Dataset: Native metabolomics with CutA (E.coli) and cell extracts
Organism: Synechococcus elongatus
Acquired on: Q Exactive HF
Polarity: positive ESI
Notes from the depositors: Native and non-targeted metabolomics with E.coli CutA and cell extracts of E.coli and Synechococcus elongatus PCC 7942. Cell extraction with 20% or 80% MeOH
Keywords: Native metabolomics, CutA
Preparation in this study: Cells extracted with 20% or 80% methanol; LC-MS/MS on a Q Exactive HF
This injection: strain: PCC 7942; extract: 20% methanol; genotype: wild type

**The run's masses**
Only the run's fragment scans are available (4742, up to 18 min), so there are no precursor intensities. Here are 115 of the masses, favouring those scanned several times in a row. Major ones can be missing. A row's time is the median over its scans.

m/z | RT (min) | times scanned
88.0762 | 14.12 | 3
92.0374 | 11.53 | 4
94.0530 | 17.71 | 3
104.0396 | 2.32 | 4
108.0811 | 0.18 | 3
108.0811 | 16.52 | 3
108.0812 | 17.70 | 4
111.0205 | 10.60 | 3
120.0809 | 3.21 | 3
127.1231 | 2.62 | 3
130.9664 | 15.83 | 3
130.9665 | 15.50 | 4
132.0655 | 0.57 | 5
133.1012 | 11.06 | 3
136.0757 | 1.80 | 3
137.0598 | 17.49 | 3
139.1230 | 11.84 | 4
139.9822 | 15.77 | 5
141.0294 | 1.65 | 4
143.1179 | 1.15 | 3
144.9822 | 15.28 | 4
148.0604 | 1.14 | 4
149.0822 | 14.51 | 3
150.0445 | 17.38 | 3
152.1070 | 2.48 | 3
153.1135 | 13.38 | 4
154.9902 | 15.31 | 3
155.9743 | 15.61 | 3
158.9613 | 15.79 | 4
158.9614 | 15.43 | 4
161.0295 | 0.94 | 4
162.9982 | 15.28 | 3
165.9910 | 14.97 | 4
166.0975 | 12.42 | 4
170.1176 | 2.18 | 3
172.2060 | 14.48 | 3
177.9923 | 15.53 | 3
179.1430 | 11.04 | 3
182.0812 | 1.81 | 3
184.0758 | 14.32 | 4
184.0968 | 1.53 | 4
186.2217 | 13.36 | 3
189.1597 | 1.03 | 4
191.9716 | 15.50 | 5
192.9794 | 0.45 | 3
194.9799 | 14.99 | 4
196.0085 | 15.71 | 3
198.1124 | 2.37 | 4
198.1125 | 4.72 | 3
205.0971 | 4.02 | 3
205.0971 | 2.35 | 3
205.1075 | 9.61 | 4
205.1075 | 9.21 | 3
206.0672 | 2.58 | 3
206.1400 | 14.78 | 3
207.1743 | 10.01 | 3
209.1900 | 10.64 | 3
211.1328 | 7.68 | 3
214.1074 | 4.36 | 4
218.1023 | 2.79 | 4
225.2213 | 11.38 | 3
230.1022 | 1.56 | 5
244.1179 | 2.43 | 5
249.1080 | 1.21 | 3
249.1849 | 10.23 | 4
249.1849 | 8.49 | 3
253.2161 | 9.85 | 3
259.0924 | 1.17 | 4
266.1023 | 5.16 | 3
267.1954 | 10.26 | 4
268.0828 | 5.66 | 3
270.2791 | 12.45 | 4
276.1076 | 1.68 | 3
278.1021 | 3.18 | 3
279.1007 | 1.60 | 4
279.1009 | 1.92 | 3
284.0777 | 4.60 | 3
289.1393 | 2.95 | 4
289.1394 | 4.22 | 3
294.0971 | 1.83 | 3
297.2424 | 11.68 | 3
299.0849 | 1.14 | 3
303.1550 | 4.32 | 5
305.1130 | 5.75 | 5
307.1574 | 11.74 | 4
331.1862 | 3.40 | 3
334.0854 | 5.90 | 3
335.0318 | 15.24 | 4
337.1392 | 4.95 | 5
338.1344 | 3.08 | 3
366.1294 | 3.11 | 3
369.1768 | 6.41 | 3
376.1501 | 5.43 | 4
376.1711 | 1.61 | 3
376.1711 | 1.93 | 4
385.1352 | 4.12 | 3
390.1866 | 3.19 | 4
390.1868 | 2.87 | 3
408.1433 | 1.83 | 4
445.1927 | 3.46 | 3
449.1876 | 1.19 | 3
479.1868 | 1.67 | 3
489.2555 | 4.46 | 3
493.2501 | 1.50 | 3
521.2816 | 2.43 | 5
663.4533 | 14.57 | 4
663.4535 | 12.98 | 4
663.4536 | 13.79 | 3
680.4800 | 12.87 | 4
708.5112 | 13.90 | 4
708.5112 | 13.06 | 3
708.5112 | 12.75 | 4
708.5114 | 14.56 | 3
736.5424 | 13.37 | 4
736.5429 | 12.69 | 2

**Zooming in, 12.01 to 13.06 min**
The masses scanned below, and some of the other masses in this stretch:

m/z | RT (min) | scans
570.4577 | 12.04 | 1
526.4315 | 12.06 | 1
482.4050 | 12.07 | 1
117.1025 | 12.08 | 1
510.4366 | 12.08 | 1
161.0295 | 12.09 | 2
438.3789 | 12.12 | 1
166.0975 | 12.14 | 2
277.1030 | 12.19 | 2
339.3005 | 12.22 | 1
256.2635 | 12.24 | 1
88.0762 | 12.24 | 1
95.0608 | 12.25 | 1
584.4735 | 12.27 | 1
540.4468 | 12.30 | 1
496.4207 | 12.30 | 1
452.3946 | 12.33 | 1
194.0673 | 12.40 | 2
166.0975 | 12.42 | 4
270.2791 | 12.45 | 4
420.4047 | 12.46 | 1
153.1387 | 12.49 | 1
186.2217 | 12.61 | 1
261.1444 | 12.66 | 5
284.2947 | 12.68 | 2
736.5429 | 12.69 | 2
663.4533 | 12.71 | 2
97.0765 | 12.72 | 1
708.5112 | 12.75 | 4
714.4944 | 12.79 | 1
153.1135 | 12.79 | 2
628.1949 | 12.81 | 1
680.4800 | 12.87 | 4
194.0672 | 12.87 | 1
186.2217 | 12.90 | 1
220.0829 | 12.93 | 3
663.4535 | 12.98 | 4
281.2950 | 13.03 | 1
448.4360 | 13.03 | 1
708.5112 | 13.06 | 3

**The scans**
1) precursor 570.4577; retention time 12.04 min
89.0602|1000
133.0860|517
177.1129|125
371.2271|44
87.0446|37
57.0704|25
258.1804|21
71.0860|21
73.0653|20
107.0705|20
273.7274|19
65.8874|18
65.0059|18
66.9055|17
Ion C29H64NO9+, likely [M+NH4]+ of C29H60O9; structure open. (p = 0.95).
Annotated peaks:
- 371.2271 C16H35O9+ (loss of C13H29N)
- 177.1129 C8H17O4+
- 133.0860 C6H13O3+
- 89.0602 C4H9O2+
Structure candidates for C29H60O9 [M+NH4]+, most likely first:
- CCCCCCCCCCCC(C)OCCOCCOCCOCCOCCOCCOCCOCCO, p=0.26
- CCCCCCCCCCCCCOCCOCCOCCOCCOCCOCCOCCOCCO, p=0.14
- CCCCCCCCCCC(CC)OCCOCCOCCOCCOCCOCCOCCOCCO (in silico), p=0.04
- CCCCCCC(CCCCCC)OCCOCCOCCOCCOCCOCCOCCOCCO (in silico), p=0.03
- other, p=0.53

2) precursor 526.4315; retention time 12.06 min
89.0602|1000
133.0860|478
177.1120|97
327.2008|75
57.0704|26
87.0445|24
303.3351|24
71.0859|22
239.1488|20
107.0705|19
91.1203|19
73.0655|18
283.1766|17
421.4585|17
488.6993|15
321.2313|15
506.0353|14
Ion C27H60NO8+, likely [M+NH4]+ of C27H56O8; structure open. (p = 0.98). Class: Organooxygen compounds.
Structure candidates for C27H56O8 [M+NH4]+, most likely first:
- CCCCCCCCCCCCCOCCOCCOCCOCCOCCOCCOCCO, p=0.19
- CCCCCCCCCCCC(C)OCCOCCOCCOCCOCCOCCOCCO (in silico), p=0.10
- other, p=0.71

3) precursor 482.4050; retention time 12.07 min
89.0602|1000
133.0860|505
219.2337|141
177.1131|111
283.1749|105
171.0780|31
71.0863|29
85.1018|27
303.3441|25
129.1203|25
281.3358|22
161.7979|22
Ion C25H56NO7+, likely [M+NH4]+ of C25H52O7; structure open. (p = 0.91). Class: Organooxygen compounds.
Annotated peaks:
- 283.1749 C12H27O7+ (loss of C13H29N)
Structure candidates for C25H52O7 [M+NH4]+, most likely first:
- CCCCCCCCCCCCCOCCOCCOCCOCCOCCOCCO, p=0.28
- CCCCCCCCCCCC(C)OCCOCCOCCOCCOCCOCCO (in silico), p=0.06
- other, p=0.66

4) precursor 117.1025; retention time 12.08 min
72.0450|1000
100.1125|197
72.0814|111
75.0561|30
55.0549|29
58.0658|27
Ion C5H13N2O+, likely [M+H]+ of C5H12N2O; structure open. (p = 0.87).
Annotated peaks:
- 72.0814 C4H10N+ (loss of CH3NO)
- 72.0450 C3H6NO+ (loss of C2H7N)

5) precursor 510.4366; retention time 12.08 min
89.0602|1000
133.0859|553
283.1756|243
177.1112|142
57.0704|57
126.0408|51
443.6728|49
Ion C27H60NO7+, likely [M+NH4]+ of C27H56O7; structure open. (p = 0.94).
Annotated peaks:
- 283.1756 C12H27O7+
- 57.0704 C4H9+
Structure candidates for C27H56O7 [M+NH4]+, most likely first:
- CCCCCCCCCCCCCCCOCCOCCOCCOCCOCCOCCO, p=0.36
- CCCCCCCCCCCCCC(C)OCCOCCOCCOCCOCCOCCO (in silico), p=0.07
- other, p=0.57

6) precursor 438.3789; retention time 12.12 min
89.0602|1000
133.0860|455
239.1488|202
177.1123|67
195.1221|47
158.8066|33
Ion C23H52NO6+, likely [M+NH4]+ of C23H48O6; structure open. (p = 0.89).
Annotated peaks:
- 239.1488 C10H23O6+ (loss of C13H29N)
- 195.1221 C8H19O5+
Structure candidates for C23H48O6 [M+NH4]+, most likely first:
- 2-[2-[2-[2-(2-tridecoxyethoxy)ethoxy]ethoxy]ethoxy]ethanol, CCCCCCCCCCCCCOCCOCCOCCOCCOCCO, p=0.13
- CCCCCCCCCCCC(C)OCCOCCOCCOCCOCCO (in silico), p=0.08
- CCCCCCCC(CCCCC)OCCOCCOCCOCCOCCO, p=0.03
- other, p=0.76

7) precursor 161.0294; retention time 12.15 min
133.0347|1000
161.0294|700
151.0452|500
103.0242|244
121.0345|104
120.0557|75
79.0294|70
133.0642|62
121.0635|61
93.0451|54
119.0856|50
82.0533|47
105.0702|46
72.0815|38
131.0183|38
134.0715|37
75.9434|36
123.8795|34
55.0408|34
Mass differences fit CO to 133.0347. No formula scored well. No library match.

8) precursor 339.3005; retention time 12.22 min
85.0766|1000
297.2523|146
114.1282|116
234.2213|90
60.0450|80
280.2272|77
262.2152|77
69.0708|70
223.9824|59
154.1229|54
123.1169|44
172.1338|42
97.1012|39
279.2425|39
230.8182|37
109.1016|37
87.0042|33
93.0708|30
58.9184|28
Tentative composition C20H39N2O2+. (p = 0.74).
Annotated peaks:
- 280.2272 C17H30NO2+ (loss of C3H9N)
- 234.2213 C16H28N+ (loss of C4H11NO2)
- 172.1338 C9H18NO2+ (loss of C11H21N)
- 154.1229 C9H16NO+ (loss of C11H23NO)
- 123.1169 C9H15+
- 114.1282 C7H16N+
- 85.0766 C4H9N2+
- 69.0708 C5H9+
- 60.0450 C2H6NO+

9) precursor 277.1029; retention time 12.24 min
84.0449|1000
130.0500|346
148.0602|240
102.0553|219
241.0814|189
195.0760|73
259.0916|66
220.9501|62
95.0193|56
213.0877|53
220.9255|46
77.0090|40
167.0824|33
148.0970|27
Ion C10H17N2O7+, likely [M+H]+ of C10H16N2O7; structure open. (p = 0.91).
Annotated peaks:
- 241.0814 C10H13N2O5+ (loss of 2 H2O)
- 213.0877 C9H13N2O4+ (loss of CH2O2 + H2O)
- 195.0760 C9H11N2O3+
- 148.0602 C5H10NO4+ (loss of C5H7NO3)
- 130.0500 C5H8NO3+ (loss of C5H9NO4)
- 102.0553 C4H8NO2+ (loss of C6H9NO5)
- 84.0449 C4H6NO+ (loss of C6H11NO6)
Structure candidates for C10H16N2O7 [M+H]+, most likely first:
- Glu-glu, NC(CCC(=O)O)C(=O)NC(CCC(=O)O)C(=O)O, p=0.19
- .gamma.-Glutamyl-L-glutamic Acid, NC(CCC(=O)NC(CCC(=O)O)C(=O)O)C(=O)O, p=0.04
- other, p=0.77

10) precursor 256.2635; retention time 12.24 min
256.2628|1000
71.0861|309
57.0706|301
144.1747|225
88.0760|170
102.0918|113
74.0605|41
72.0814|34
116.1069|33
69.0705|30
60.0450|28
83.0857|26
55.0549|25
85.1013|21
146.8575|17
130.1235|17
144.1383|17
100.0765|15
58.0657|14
[M+H]+ of C16H33NO; probably Palmitamide, CCCCCCCCCCCCCCCC(N)=O or a near isomer. (p = 0.84). Class: Fatty Acyls.
Annotated peaks:
- 256.2628 C16H34NO+ (precursor)
- 144.1747 C9H22N+ (loss of C7H12O)
- 144.1383 C8H18NO+ (loss of C8H16)
- 130.1235 C7H16NO+ (loss of C9H18)
- 116.1069 C6H14NO+ (loss of C10H20)
- 102.0918 C5H12NO+ (loss of C11H22)
- 100.0765 C5H10NO+ (loss of C11H24)
- 88.0760 C4H10NO+ (loss of C12H24)
- 85.1013 C6H13+ (loss of C10H21NO)
- 83.0857 C6H11+ (loss of C10H23NO)
- 74.0605 C3H8NO+ (loss of C13H26)
- 72.0814 C4H10N+ (loss of C12H24O)
- 71.0861 C5H11+ (loss of C11H23NO)
- 69.0705 C5H9+ (loss of C11H25NO)
- 60.0450 C2H6NO+ (loss of C14H28)
- 58.0657 C3H8N+ (loss of C13H26O)
- 57.0706 C4H9+ (loss of C12H25NO)
- 55.0549 C4H7+

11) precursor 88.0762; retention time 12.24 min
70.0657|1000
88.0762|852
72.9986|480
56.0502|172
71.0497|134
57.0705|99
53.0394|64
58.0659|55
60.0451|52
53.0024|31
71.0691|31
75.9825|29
Mass differences fit NH3 to 71.0497, H2O to 70.0657, CH4O to 56.0502. Small ions: 71.0497 C4H7O+. No formula scored well. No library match.

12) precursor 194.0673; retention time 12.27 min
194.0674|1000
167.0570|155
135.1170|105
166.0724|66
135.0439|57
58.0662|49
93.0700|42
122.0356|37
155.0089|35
Ion C7H8N5O2+, likely [M+H]+ of C7H7N5O2; structure open.

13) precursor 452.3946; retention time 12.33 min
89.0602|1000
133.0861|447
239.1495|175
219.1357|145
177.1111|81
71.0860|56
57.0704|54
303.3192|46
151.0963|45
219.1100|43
Ion C24H54NO6+, likely [M+NH4]+ of C24H50O6; structure open. (p = 0.94). Class: Organooxygen compounds.
Annotated peaks:
- 239.1495 C10H23O6+
- 151.0963 C6H15O4+
- 71.0860 C5H11+
- 57.0704 C4H9+
Structure candidates for C24H50O6 [M+NH4]+, most likely first:
- CCCCCCCCCCCCCCOCCOCCOCCOCCOCCO, p=0.51
- other, p=0.49

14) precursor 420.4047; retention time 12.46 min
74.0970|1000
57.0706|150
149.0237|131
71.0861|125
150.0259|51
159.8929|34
Small ions: 74.0970 C4H12N+, 71.0861 C5H11+. No formula scored well. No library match.

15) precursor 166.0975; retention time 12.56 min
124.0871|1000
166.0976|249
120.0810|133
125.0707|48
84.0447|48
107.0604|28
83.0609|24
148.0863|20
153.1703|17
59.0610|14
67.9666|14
Composition C8H12N3O+; not identified further. (p = 0.99).
Annotated peaks:
- 166.0976 C8H12N3O+ (precursor)
- 125.0707 C6H9N2O+ (loss of C2H3N)
- 124.0871 C6H10N3+ (loss of C2H2O)
- 84.0447 C4H6NO+ (loss of C4H6N2)

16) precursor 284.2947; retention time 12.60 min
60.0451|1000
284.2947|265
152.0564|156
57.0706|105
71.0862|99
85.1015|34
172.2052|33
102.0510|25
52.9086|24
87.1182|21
Ion C18H38NO+, likely [M+H]+ of C18H37NO; structure open. (p = 0.96).
Annotated peaks:
- 284.2947 C18H38NO+ (precursor)
- 71.0862 C5H11+
- 60.0451 C2H6NO+
- 57.0706 C4H9+
Structure candidates for C18H37NO [M+H]+, most likely first:
- N-hexadecylacetamide, CCCCCCCCCCCCCCCCNC(C)=O, p=0.22
- other, p=0.78

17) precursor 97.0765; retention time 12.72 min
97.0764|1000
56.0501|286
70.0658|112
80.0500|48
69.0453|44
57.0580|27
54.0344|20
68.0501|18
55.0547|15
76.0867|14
Composition C5H9N2+; not identified further. (p = 1.00).
Annotated peaks:
- 97.0764 C5H9N2+ (precursor)
- 80.0500 C5H6N+ (loss of NH3)
- 70.0658 C4H8N+ (loss of HCN)
- 69.0453 C3H5N2+ (loss of C2H4)
- 68.0501 C4H6N+ (loss of CH3N)
- 56.0501 C3H6N+ (loss of C2H3N)
- 55.0547 C4H7+ (loss of CH2N2)
- 54.0344 C3H4N+ (loss of C2H5N)

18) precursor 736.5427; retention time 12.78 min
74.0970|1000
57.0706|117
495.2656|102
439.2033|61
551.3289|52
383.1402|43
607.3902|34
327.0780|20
Small ions: 74.0970 C4H12N+. Formula candidates: C46H75NO4P+ 0.12. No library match.

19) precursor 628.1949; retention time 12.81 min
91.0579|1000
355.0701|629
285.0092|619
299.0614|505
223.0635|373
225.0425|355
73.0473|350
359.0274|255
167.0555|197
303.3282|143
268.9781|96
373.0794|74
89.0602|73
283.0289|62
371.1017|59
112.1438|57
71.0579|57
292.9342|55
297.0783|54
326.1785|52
Likely siloxane background ion. (p = 0.95)

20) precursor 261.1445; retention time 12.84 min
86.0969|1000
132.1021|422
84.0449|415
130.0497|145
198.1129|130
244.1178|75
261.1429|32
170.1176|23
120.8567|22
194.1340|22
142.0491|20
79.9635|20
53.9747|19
Tentatively 2-[[(4S)-4-amino-4-carboxybutanoyl]amino]hexanoic acid, CCCCC(NC(=O)CCC(N)C(=O)O)C(=O)O or a related isomer (C11H20N2O5, [M+H]+). (p = 0.51).
Annotated peaks:
- 261.1429 C11H21N2O5+ (precursor)
- 244.1178 C11H18NO5+ (loss of NH3)
- 198.1129 C10H16NO3+ (loss of CH5NO2)
- 132.1021 C6H14NO2+ (loss of C5H7NO3)
- 130.0497 C5H8NO3+ (loss of C6H13NO2)
- 86.0969 C5H12N+ (loss of C6H9NO5)
- 84.0449 C4H6NO+ (loss of C7H15NO4)

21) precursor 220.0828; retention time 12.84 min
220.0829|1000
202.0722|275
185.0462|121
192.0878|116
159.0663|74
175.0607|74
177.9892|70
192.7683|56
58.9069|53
Ion C9H10N5O2+, likely [M+H]+ of C9H9N5O2; structure open. (p = 0.97). Class: Pteridines and derivatives.
Annotated peaks:
- 220.0829 C9H10N5O2+ (precursor)
- 202.0722 C9H8N5O+ (loss of H2O)
- 192.0878 C8H10N5O+ (loss of CO)
- 185.0462 C9H5N4O+ (loss of H2O + NH3)
- 175.0607 C8H7N4O+ (loss of CH3NO)
- 159.0663 C8H7N4+ (loss of CH3NO2)
Structure candidates for C9H9N5O2 [M+H]+, most likely first:
- 2-amino-6-propanoyl-3H-pteridin-4-one, CCC(=O)c1cnc2nc(N)[nH]c(=O)c2n1, p=0.27
- Nc1nc2n[nH]c(CC#CCO)c2c(=O)[nH]1, p=0.04
- other, p=0.69

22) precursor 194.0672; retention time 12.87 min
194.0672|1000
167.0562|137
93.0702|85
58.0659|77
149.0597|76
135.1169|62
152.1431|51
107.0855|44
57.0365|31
Mass differences fit HCN to 167.0562. Small ions: 167.0562 C6H7N4O2+. No formula scored well. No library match.

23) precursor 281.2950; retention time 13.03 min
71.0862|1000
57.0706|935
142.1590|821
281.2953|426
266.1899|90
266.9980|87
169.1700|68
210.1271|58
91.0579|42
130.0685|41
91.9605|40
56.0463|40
Ion C18H37N2+, likely [M+H]+ of C18H36N2; structure open. (p = 0.97).
Annotated peaks:
- 281.2953 C18H37N2+ (precursor)
- 169.1700 C10H21N2+ (loss of C8H16)
- 142.1590 C9H20N+ (loss of C9H17N)
- 71.0862 C5H11+
- 57.0706 C4H9+

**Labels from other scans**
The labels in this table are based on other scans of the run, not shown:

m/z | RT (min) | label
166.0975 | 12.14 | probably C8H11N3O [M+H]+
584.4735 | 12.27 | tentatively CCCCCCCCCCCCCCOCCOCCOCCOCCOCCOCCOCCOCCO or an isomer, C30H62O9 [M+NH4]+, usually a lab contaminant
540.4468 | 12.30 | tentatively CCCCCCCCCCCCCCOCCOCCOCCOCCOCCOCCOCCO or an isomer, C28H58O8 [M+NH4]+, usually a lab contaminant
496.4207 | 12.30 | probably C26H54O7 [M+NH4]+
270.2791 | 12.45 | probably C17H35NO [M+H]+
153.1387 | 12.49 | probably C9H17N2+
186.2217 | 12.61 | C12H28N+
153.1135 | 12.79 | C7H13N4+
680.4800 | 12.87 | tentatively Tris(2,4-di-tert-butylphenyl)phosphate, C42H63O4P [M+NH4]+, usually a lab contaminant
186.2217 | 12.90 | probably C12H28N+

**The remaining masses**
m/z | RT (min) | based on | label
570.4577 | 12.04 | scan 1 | probably C29H60O9 [M+NH4]+
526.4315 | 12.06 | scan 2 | probably C27H56O8 [M+NH4]+
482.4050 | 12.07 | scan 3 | probably C25H52O7 [M+NH4]+
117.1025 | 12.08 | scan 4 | probably C5H12N2O [M+H]+
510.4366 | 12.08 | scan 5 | probably C27H56O7 [M+NH4]+
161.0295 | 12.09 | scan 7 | not assigned
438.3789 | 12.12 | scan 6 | probably C23H48O6 [M+NH4]+
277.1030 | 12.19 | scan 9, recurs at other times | probably C10H16N2O7 [M+H]+ (perhaps background, or a peak's tail)
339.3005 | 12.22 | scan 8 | tentatively C20H39N2O2+
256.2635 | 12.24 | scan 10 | likely Palmitamide or an isomer, C16H33NO [M+H]+, usually a lab contaminant
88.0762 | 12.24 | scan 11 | not assigned
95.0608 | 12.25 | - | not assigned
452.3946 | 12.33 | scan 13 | probably C24H50O6 [M+NH4]+
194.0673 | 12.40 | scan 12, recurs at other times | probably C7H7N5O2 [M+H]+ (perhaps background, or a peak's tail)
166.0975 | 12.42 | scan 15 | C8H12N3O+
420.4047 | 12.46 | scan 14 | not assigned
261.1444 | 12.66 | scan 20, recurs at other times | tentatively 2-[[(4S)-4-amino-4-carboxybutanoyl]amino]hexanoic acid or an isomer, C11H20N2O5 [M+H]+ (perhaps background, or a peak's tail)
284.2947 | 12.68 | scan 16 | probably C18H37NO [M+H]+
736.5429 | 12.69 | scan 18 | not assigned
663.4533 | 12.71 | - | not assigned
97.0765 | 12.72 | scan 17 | C5H9N2+
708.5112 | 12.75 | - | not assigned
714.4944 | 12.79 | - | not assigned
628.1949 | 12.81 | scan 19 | probably a siloxane background ion
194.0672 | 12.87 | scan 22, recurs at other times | not assigned (perhaps background, or a peak's tail)
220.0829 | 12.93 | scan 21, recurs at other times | probably C9H9N5O2 [M+H]+ (perhaps background, or a peak's tail)
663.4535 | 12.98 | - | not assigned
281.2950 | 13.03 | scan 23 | probably C18H36N2 [M+H]+
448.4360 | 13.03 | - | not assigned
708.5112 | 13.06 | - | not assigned